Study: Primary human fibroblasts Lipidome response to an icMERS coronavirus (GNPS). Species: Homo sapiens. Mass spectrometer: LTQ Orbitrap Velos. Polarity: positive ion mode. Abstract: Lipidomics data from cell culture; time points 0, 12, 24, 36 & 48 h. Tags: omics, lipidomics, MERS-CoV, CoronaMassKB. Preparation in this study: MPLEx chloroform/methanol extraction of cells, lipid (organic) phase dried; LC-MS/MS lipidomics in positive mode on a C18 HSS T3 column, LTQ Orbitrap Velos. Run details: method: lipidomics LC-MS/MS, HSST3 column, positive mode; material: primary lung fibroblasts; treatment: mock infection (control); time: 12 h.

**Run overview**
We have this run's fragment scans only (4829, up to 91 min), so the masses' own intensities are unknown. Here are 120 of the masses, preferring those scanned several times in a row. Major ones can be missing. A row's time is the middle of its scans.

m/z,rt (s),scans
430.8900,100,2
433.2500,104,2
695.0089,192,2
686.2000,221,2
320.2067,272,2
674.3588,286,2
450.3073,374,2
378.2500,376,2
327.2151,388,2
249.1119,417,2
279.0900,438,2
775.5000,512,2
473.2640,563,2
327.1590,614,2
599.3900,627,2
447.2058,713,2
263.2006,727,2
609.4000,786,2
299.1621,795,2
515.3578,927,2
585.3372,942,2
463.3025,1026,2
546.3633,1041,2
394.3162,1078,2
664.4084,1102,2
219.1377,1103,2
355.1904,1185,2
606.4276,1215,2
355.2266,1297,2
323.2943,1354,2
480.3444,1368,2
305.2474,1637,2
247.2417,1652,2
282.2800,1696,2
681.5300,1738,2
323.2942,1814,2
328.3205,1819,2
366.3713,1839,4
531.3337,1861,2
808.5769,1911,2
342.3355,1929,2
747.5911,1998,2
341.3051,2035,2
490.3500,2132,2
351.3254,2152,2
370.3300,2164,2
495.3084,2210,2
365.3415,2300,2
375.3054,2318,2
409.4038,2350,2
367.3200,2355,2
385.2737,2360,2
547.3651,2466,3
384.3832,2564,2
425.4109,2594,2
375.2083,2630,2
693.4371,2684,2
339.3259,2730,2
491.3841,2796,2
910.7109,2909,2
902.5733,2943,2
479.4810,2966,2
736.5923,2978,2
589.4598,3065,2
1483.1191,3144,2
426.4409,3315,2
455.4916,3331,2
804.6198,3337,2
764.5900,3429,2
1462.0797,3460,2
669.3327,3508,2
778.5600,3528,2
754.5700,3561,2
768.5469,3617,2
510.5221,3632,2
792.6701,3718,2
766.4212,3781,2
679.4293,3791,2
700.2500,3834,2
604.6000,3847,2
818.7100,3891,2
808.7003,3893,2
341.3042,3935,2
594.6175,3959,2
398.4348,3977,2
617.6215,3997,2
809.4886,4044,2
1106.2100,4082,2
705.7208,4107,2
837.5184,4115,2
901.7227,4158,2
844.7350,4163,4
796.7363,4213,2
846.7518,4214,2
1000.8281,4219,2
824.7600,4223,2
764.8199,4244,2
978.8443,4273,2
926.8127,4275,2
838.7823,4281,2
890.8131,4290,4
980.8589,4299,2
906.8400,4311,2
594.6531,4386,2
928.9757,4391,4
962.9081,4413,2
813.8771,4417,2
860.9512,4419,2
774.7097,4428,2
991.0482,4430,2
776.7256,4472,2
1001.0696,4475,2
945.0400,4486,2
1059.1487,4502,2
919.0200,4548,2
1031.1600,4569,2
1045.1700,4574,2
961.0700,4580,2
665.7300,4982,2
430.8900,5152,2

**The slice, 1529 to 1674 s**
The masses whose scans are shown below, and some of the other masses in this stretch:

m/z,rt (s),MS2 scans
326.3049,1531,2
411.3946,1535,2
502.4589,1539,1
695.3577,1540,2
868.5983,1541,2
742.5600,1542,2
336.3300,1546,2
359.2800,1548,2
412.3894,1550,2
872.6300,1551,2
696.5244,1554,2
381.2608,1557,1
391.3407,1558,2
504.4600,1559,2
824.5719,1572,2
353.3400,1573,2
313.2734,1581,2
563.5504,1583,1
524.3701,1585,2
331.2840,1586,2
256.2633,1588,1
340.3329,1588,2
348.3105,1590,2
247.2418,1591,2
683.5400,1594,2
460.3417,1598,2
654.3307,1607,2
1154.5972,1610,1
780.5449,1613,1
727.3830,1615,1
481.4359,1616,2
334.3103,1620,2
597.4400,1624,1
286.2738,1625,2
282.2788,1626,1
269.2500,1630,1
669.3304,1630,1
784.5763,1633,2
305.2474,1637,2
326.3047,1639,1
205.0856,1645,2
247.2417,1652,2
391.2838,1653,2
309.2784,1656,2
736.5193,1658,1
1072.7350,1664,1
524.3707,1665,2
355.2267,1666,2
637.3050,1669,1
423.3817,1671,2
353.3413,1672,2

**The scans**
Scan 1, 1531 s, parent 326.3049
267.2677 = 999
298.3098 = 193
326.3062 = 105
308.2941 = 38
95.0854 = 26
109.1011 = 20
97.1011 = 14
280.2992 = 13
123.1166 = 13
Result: Ion C20H40NO2+, likely [M+H]+ of C20H39NO2; structure open. Estimated probability 0.74.
Structure candidates for C20H39NO2 [M+H]+, most likely first:
N-(2-oxoethyl)octadecanamide, CCCCCCCCCCCCCCCCCC(=O)NCC=O, p=13%
something else, p=87%
Peaks:
m/z 267.2677 C18H35O+ (loss of C2H5NO)
m/z 298.3098 C19H40NO+ (loss of CO)
m/z 326.3062 C20H40NO2+ precursor

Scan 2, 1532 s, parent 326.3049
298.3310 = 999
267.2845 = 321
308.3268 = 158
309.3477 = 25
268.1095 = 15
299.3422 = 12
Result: Tentative composition C20H40NO2+. Much of the strong signal is not assigned to this ion.

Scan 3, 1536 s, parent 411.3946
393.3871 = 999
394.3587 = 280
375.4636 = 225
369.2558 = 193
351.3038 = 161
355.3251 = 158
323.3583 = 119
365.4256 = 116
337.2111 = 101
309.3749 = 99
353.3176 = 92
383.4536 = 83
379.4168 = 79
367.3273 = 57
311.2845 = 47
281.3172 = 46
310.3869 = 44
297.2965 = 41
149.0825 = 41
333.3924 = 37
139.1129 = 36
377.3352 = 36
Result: Tentative composition C25H51N2O2+. This scan alone may not settle the call.

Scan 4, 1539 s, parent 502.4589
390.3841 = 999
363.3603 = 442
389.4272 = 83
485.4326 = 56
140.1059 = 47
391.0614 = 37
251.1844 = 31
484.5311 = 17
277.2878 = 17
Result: Level 4: C33H59NO2 | [M+H]+.
Peaks:
m/z 140.1059 C8H14NO+
m/z 363.3603 C25H47O+
m/z 485.4326 C33H57O2+ (loss of NH3)

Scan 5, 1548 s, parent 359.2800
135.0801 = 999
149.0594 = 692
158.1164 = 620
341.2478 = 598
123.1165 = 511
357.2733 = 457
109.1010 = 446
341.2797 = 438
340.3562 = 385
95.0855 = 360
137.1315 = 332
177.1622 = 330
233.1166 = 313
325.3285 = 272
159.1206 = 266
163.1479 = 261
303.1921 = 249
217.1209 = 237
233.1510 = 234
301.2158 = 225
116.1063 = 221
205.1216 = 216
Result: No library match. No confident formula. Small ions: 123.1165 C9H15+, 109.1010 C8H13+, 95.0855 C7H11+.

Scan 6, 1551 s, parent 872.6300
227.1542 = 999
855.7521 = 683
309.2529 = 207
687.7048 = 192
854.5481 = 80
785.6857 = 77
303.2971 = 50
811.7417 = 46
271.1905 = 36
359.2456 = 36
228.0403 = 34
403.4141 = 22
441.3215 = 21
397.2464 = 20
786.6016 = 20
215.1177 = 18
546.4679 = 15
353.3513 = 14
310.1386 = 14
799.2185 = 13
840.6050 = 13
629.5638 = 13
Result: Composition C44H90NO15+; not identified further. This scan alone may not settle the call. Much of the strong signal is not assigned to this ion.

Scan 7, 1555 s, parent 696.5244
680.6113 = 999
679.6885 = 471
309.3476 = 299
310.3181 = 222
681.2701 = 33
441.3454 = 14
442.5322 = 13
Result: Composition C36H74NO11+; not identified further. This scan alone may not settle the call. Much of the strong signal is not assigned to this ion.

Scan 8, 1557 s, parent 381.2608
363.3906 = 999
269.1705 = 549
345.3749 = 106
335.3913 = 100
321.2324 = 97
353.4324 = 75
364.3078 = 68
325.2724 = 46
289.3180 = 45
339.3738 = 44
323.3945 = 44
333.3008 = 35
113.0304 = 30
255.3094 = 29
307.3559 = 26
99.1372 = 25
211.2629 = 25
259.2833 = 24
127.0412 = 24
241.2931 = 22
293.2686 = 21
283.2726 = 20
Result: Tentative composition C20H38NaO5+. This scan alone may not settle the call.

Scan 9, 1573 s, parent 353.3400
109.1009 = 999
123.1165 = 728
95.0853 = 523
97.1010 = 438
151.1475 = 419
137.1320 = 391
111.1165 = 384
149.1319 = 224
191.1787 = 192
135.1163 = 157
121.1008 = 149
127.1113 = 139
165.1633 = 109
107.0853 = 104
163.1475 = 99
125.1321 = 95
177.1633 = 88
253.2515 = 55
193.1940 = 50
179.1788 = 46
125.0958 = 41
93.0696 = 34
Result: Ion C23H45O2+, likely [M+H]+ of C23H44O2; structure open. Estimated probability 0.92.
Peaks:
m/z 95.0853 C7H11+
m/z 97.1010 C7H13+
m/z 107.0853 C8H11+
m/z 109.1009 C8H13+
m/z 111.1165 C8H15+
m/z 121.1008 C9H13+
m/z 123.1165 C9H15+
m/z 125.0958 C8H13O+
m/z 125.1321 C9H17+
m/z 127.1113 C8H15O+
m/z 135.1163 C10H15+
m/z 137.1320 C10H17+
m/z 149.1319 C11H17+
m/z 151.1475 C11H19+
m/z 163.1475 C12H19+
m/z 165.1633 C12H21+
m/z 177.1633 C13H21+
m/z 179.1788 C13H23+
m/z 191.1787 C14H23+
m/z 193.1940 C14H25+
m/z 253.2515 C17H33O+

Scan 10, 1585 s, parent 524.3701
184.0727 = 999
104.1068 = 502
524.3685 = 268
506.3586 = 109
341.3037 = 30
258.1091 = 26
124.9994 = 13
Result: Lipid: LPC 18:0 (C26H54NO7P, [M+H]+). Branching and the place of the chain on the backbone are not determined.
Peaks:
m/z 104.1068 C5H14NO+
m/z 184.0727 C5H15NO4P+
m/z 506.3586 C26H53NO6P+ (loss of H2O)
m/z 524.3685 C26H55NO7P+ precursor

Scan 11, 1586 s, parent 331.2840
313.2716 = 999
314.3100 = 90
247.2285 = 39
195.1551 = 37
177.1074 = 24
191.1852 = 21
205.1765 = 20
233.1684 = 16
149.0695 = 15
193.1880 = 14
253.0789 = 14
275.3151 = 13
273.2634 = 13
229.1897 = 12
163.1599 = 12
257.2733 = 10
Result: Composition C19H39O4+; not identified further. Estimated probability 0.94.
Peaks:
m/z 313.2716 C19H37O3+ (loss of H2O)

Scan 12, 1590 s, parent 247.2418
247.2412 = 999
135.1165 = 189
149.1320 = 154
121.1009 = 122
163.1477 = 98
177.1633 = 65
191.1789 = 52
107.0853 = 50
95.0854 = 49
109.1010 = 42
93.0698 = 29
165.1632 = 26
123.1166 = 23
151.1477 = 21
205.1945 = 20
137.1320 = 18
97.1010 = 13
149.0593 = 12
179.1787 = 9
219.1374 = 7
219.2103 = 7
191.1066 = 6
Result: Composition C18H31+; not identified further. Estimated probability 1.00.
Peaks:
m/z 93.0698 C7H9+
m/z 95.0854 C7H11+
m/z 97.1010 C7H13+
m/z 107.0853 C8H11+
m/z 109.1010 C8H13+
m/z 121.1009 C9H13+
m/z 123.1166 C9H15+
m/z 135.1165 C10H15+
m/z 137.1320 C10H17+
m/z 149.1320 C11H17+ (loss of C7H14)
m/z 151.1477 C11H19+ (loss of C7H12)
m/z 163.1477 C12H19+ (loss of C6H12)
m/z 165.1632 C12H21+ (loss of C6H10)
m/z 177.1633 C13H21+ (loss of C5H10)
m/z 179.1787 C13H23+ (loss of C5H8)
m/z 191.1789 C14H23+ (loss of C4H8)
m/z 205.1945 C15H25+ (loss of C3H6)
m/z 247.2412 C18H31+ precursor

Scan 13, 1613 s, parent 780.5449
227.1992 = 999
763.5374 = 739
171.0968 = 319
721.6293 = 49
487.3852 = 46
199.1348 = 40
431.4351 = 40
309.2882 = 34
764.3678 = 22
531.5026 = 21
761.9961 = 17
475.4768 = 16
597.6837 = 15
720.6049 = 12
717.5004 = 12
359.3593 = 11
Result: Tentative composition C40H78NO13+. Estimated probability 0.55.
Peaks:
m/z 227.1992 C14H27O2+

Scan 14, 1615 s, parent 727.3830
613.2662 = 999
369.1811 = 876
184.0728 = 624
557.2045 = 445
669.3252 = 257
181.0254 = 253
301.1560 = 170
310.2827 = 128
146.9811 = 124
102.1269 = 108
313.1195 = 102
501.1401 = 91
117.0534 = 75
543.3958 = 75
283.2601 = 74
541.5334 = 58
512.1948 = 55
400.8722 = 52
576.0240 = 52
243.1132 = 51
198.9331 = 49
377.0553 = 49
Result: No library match. No confident formula. Small ions: 117.0534 C5H9O3+, 102.1269 C6H16N+.

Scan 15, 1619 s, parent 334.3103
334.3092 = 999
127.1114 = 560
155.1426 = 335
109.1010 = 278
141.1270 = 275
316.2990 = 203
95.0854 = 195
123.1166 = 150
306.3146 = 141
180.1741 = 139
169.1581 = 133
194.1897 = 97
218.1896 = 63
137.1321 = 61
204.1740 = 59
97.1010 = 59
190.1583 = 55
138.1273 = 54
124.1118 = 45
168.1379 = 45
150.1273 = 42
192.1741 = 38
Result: Composition C22H40NO+; not identified further. Estimated probability 0.98.
Peaks:
m/z 95.0854 C7H11+
m/z 97.1010 C7H13+
m/z 109.1010 C8H13+
m/z 123.1166 C9H15+
m/z 124.1118 C8H14N+
m/z 127.1114 C8H15O+
m/z 137.1321 C10H17+
m/z 138.1273 C9H16N+
m/z 141.1270 C9H17O+
m/z 150.1273 C10H16N+
m/z 155.1426 C10H19O+
m/z 168.1379 C10H18NO+
m/z 169.1581 C11H21O+
m/z 180.1741 C12H22N+
m/z 190.1583 C13H20N+
m/z 192.1741 C13H22N+
m/z 194.1897 C13H24N+
m/z 204.1740 C14H22N+
m/z 218.1896 C15H24N+
m/z 306.3146 C21H40N+ (loss of CO)
m/z 316.2990 C22H38N+ (loss of H2O)
m/z 334.3092 C22H40NO+ precursor

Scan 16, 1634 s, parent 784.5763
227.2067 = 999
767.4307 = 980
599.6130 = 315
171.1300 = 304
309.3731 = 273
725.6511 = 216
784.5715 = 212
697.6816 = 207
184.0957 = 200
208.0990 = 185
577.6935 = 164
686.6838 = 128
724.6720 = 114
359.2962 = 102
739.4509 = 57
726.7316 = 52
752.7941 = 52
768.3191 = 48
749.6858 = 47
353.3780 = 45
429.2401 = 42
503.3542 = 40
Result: Composition C40H82NO13+; not identified further. This scan alone may not settle the call. Much of the strong signal is not assigned to this ion.

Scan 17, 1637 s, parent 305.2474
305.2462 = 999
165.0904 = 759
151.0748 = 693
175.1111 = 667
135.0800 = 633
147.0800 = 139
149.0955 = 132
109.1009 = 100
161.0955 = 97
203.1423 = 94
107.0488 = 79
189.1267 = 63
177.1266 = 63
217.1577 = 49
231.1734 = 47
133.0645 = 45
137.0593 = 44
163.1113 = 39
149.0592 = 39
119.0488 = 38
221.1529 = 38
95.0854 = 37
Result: Composition C20H33O2+; not identified further. Estimated probability 1.00.
Peaks:
m/z 95.0854 C7H11+
m/z 107.0488 C7H7O+
m/z 109.1009 C8H13+
m/z 119.0488 C8H7O+
m/z 133.0645 C9H9O+
m/z 135.0800 C9H11O+
m/z 137.0593 C8H9O2+
m/z 147.0800 C10H11O+
m/z 149.0592 C9H9O2+
m/z 149.0955 C10H13O+
m/z 151.0748 C9H11O2+
m/z 161.0955 C11H13O+
m/z 163.1113 C11H15O+
m/z 165.0904 C10H13O2+
m/z 175.1111 C12H15O+
m/z 177.1266 C12H17O+
m/z 189.1267 C13H17O+
m/z 203.1423 C14H19O+
m/z 217.1577 C15H21O+ (loss of C5H12O)
m/z 221.1529 C14H21O2+ (loss of C6H12)
m/z 231.1734 C16H23O+ (loss of C4H10O)
m/z 305.2462 C20H33O2+ precursor

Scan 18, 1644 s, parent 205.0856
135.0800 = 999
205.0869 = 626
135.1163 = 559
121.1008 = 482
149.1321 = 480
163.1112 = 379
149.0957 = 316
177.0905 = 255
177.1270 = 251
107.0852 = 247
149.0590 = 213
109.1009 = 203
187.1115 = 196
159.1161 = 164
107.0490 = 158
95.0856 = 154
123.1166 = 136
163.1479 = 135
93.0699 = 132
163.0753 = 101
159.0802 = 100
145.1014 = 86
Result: Composition C12H13O3+; not identified further. Estimated probability 0.94.
Peaks:
m/z 93.0699 C7H9+
m/z 107.0490 C7H7O+ (loss of C5H6O2)
m/z 107.0852 C8H11+ (loss of C4H2O3)
m/z 121.1008 C9H13+ (loss of C3O3)
m/z 135.0800 C9H11O+ (loss of C3H2O2)
m/z 149.0590 C9H9O2+ (loss of C3H4O)
m/z 149.0957 C10H13O+ (loss of C2O2)
m/z 159.0802 C11H11O+ (loss of CH2O2)
m/z 163.0753 C10H11O2+ (loss of C2H2O)
m/z 177.0905 C11H13O2+ (loss of CO)
m/z 205.0869 C12H13O3+ precursor

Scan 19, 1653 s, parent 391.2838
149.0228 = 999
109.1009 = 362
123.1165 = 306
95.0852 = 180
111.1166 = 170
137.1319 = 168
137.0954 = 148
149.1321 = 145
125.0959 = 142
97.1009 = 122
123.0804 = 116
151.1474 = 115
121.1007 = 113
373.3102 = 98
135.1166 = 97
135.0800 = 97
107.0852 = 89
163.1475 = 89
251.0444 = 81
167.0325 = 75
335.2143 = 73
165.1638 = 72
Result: Ion C24H39O4+, likely [M+H]+ of C24H38O4; structure open. Estimated probability 0.93.
Peaks:
m/z 95.0852 C7H11+
m/z 97.1009 C7H13+
m/z 107.0852 C8H11+
m/z 109.1009 C8H13+
m/z 111.1166 C8H15+
m/z 121.1007 C9H13+
m/z 123.0804 C8H11O+
m/z 123.1165 C9H15+
m/z 125.0959 C8H13O+
m/z 135.0800 C9H11O+
m/z 135.1166 C10H15+
m/z 137.0954 C9H13O+
m/z 137.1319 C10H17+
m/z 149.0228 C8H5O3+
m/z 149.1321 C11H17+
m/z 151.1474 C11H19+
m/z 163.1475 C12H19+
m/z 165.1638 C12H21+
m/z 167.0325 C8H7O4+

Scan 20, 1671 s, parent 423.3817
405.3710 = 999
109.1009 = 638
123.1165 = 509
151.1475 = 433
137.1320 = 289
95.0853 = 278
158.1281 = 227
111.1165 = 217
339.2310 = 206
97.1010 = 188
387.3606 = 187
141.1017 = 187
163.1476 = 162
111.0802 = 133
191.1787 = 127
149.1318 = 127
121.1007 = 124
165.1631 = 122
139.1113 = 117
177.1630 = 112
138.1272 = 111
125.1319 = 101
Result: Composition C27H51O3+; not identified further. Estimated probability 0.93.
Peaks:
m/z 95.0853 C7H11+
m/z 97.1010 C7H13+
m/z 109.1009 C8H13+
m/z 111.0802 C7H11O+
m/z 111.1165 C8H15+
m/z 121.1007 C9H13+
m/z 123.1165 C9H15+
m/z 125.1319 C9H17+
m/z 137.1320 C10H17+
m/z 139.1113 C9H15O+
m/z 149.1318 C11H17+
m/z 151.1475 C11H19+
m/z 163.1476 C12H19+
m/z 165.1631 C12H21+
m/z 177.1630 C13H21+
m/z 191.1787 C14H23+
m/z 387.3606 C27H47O+ (loss of 2 H2O)
m/z 405.3710 C27H49O2+ (loss of H2O)

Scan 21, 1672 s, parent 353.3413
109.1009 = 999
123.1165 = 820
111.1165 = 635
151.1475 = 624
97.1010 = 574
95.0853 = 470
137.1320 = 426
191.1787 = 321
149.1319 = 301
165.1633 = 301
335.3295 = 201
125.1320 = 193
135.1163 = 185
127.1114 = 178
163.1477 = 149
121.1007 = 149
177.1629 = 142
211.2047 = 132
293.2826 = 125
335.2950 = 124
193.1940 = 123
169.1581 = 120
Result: Ion C23H45O2+, likely [M+H]+ of C23H44O2; structure open. Estimated probability 0.92.
Peaks:
m/z 95.0853 C7H11+
m/z 97.1010 C7H13+
m/z 109.1009 C8H13+
m/z 111.1165 C8H15+
m/z 121.1007 C9H13+
m/z 123.1165 C9H15+
m/z 125.1320 C9H17+
m/z 127.1114 C8H15O+
m/z 135.1163 C10H15+
m/z 137.1320 C10H17+
m/z 149.1319 C11H17+
m/z 151.1475 C11H19+
m/z 163.1477 C12H19+
m/z 165.1633 C12H21+
m/z 169.1581 C11H21O+
m/z 177.1629 C13H21+
m/z 191.1787 C14H23+
m/z 193.1940 C14H25+
m/z 211.2047 C14H27O+
m/z 293.2826 C20H37O+ (loss of C3H8O)
m/z 335.3295 C23H43O+ (loss of H2O)

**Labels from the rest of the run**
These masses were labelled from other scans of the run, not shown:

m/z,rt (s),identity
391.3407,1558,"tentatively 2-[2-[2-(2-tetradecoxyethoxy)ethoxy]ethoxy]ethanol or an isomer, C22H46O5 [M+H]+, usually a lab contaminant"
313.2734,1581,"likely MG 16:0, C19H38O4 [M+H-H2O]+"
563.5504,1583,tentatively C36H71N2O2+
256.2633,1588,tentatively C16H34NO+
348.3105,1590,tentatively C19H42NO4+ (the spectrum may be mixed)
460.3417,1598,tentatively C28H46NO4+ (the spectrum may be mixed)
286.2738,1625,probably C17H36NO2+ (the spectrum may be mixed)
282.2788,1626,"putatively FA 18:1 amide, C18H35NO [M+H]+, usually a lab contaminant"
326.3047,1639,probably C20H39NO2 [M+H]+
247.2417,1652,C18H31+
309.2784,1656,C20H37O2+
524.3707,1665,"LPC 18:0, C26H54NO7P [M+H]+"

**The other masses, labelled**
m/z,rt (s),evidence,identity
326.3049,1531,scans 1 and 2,probably C20H39NO2 [M+H]+
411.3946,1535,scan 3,tentatively C25H51N2O2+
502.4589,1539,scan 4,probably C33H59NO2 [M+H]+
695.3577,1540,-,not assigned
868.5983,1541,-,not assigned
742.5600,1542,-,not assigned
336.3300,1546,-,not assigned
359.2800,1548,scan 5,not assigned
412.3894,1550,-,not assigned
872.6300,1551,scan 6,probably C44H90NO15+ (the spectrum may be mixed)
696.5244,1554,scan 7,probably C36H74NO11+ (the spectrum may be mixed)
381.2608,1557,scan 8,tentatively C20H38NaO5+
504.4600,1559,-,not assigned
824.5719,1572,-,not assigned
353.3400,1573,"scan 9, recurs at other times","probably C23H44O2 [M+H]+ (perhaps background, or a peak's tail)"
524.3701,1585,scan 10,"LPC 18:0, C26H54NO7P [M+H]+"
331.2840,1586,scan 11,C19H39O4+
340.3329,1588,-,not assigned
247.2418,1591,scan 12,C18H31+
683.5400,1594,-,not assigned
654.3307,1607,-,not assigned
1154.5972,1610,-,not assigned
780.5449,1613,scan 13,tentatively C40H78NO13+
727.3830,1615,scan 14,not assigned
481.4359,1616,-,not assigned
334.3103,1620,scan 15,C22H40NO+
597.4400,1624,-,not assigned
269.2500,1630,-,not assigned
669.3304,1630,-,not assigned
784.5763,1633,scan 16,probably C40H82NO13+ (the spectrum may be mixed)
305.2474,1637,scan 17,C20H33O2+
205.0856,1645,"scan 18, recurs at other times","C12H13O3+ (perhaps background, or a peak's tail)"
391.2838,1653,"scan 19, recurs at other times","probably C24H38O4 [M+H]+ (perhaps background, or a peak's tail)"
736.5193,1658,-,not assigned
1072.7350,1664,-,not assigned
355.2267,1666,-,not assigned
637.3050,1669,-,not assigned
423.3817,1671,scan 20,C27H51O3+
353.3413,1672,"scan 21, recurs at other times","probably C23H44O2 [M+H]+ (perhaps background, or a peak's tail)"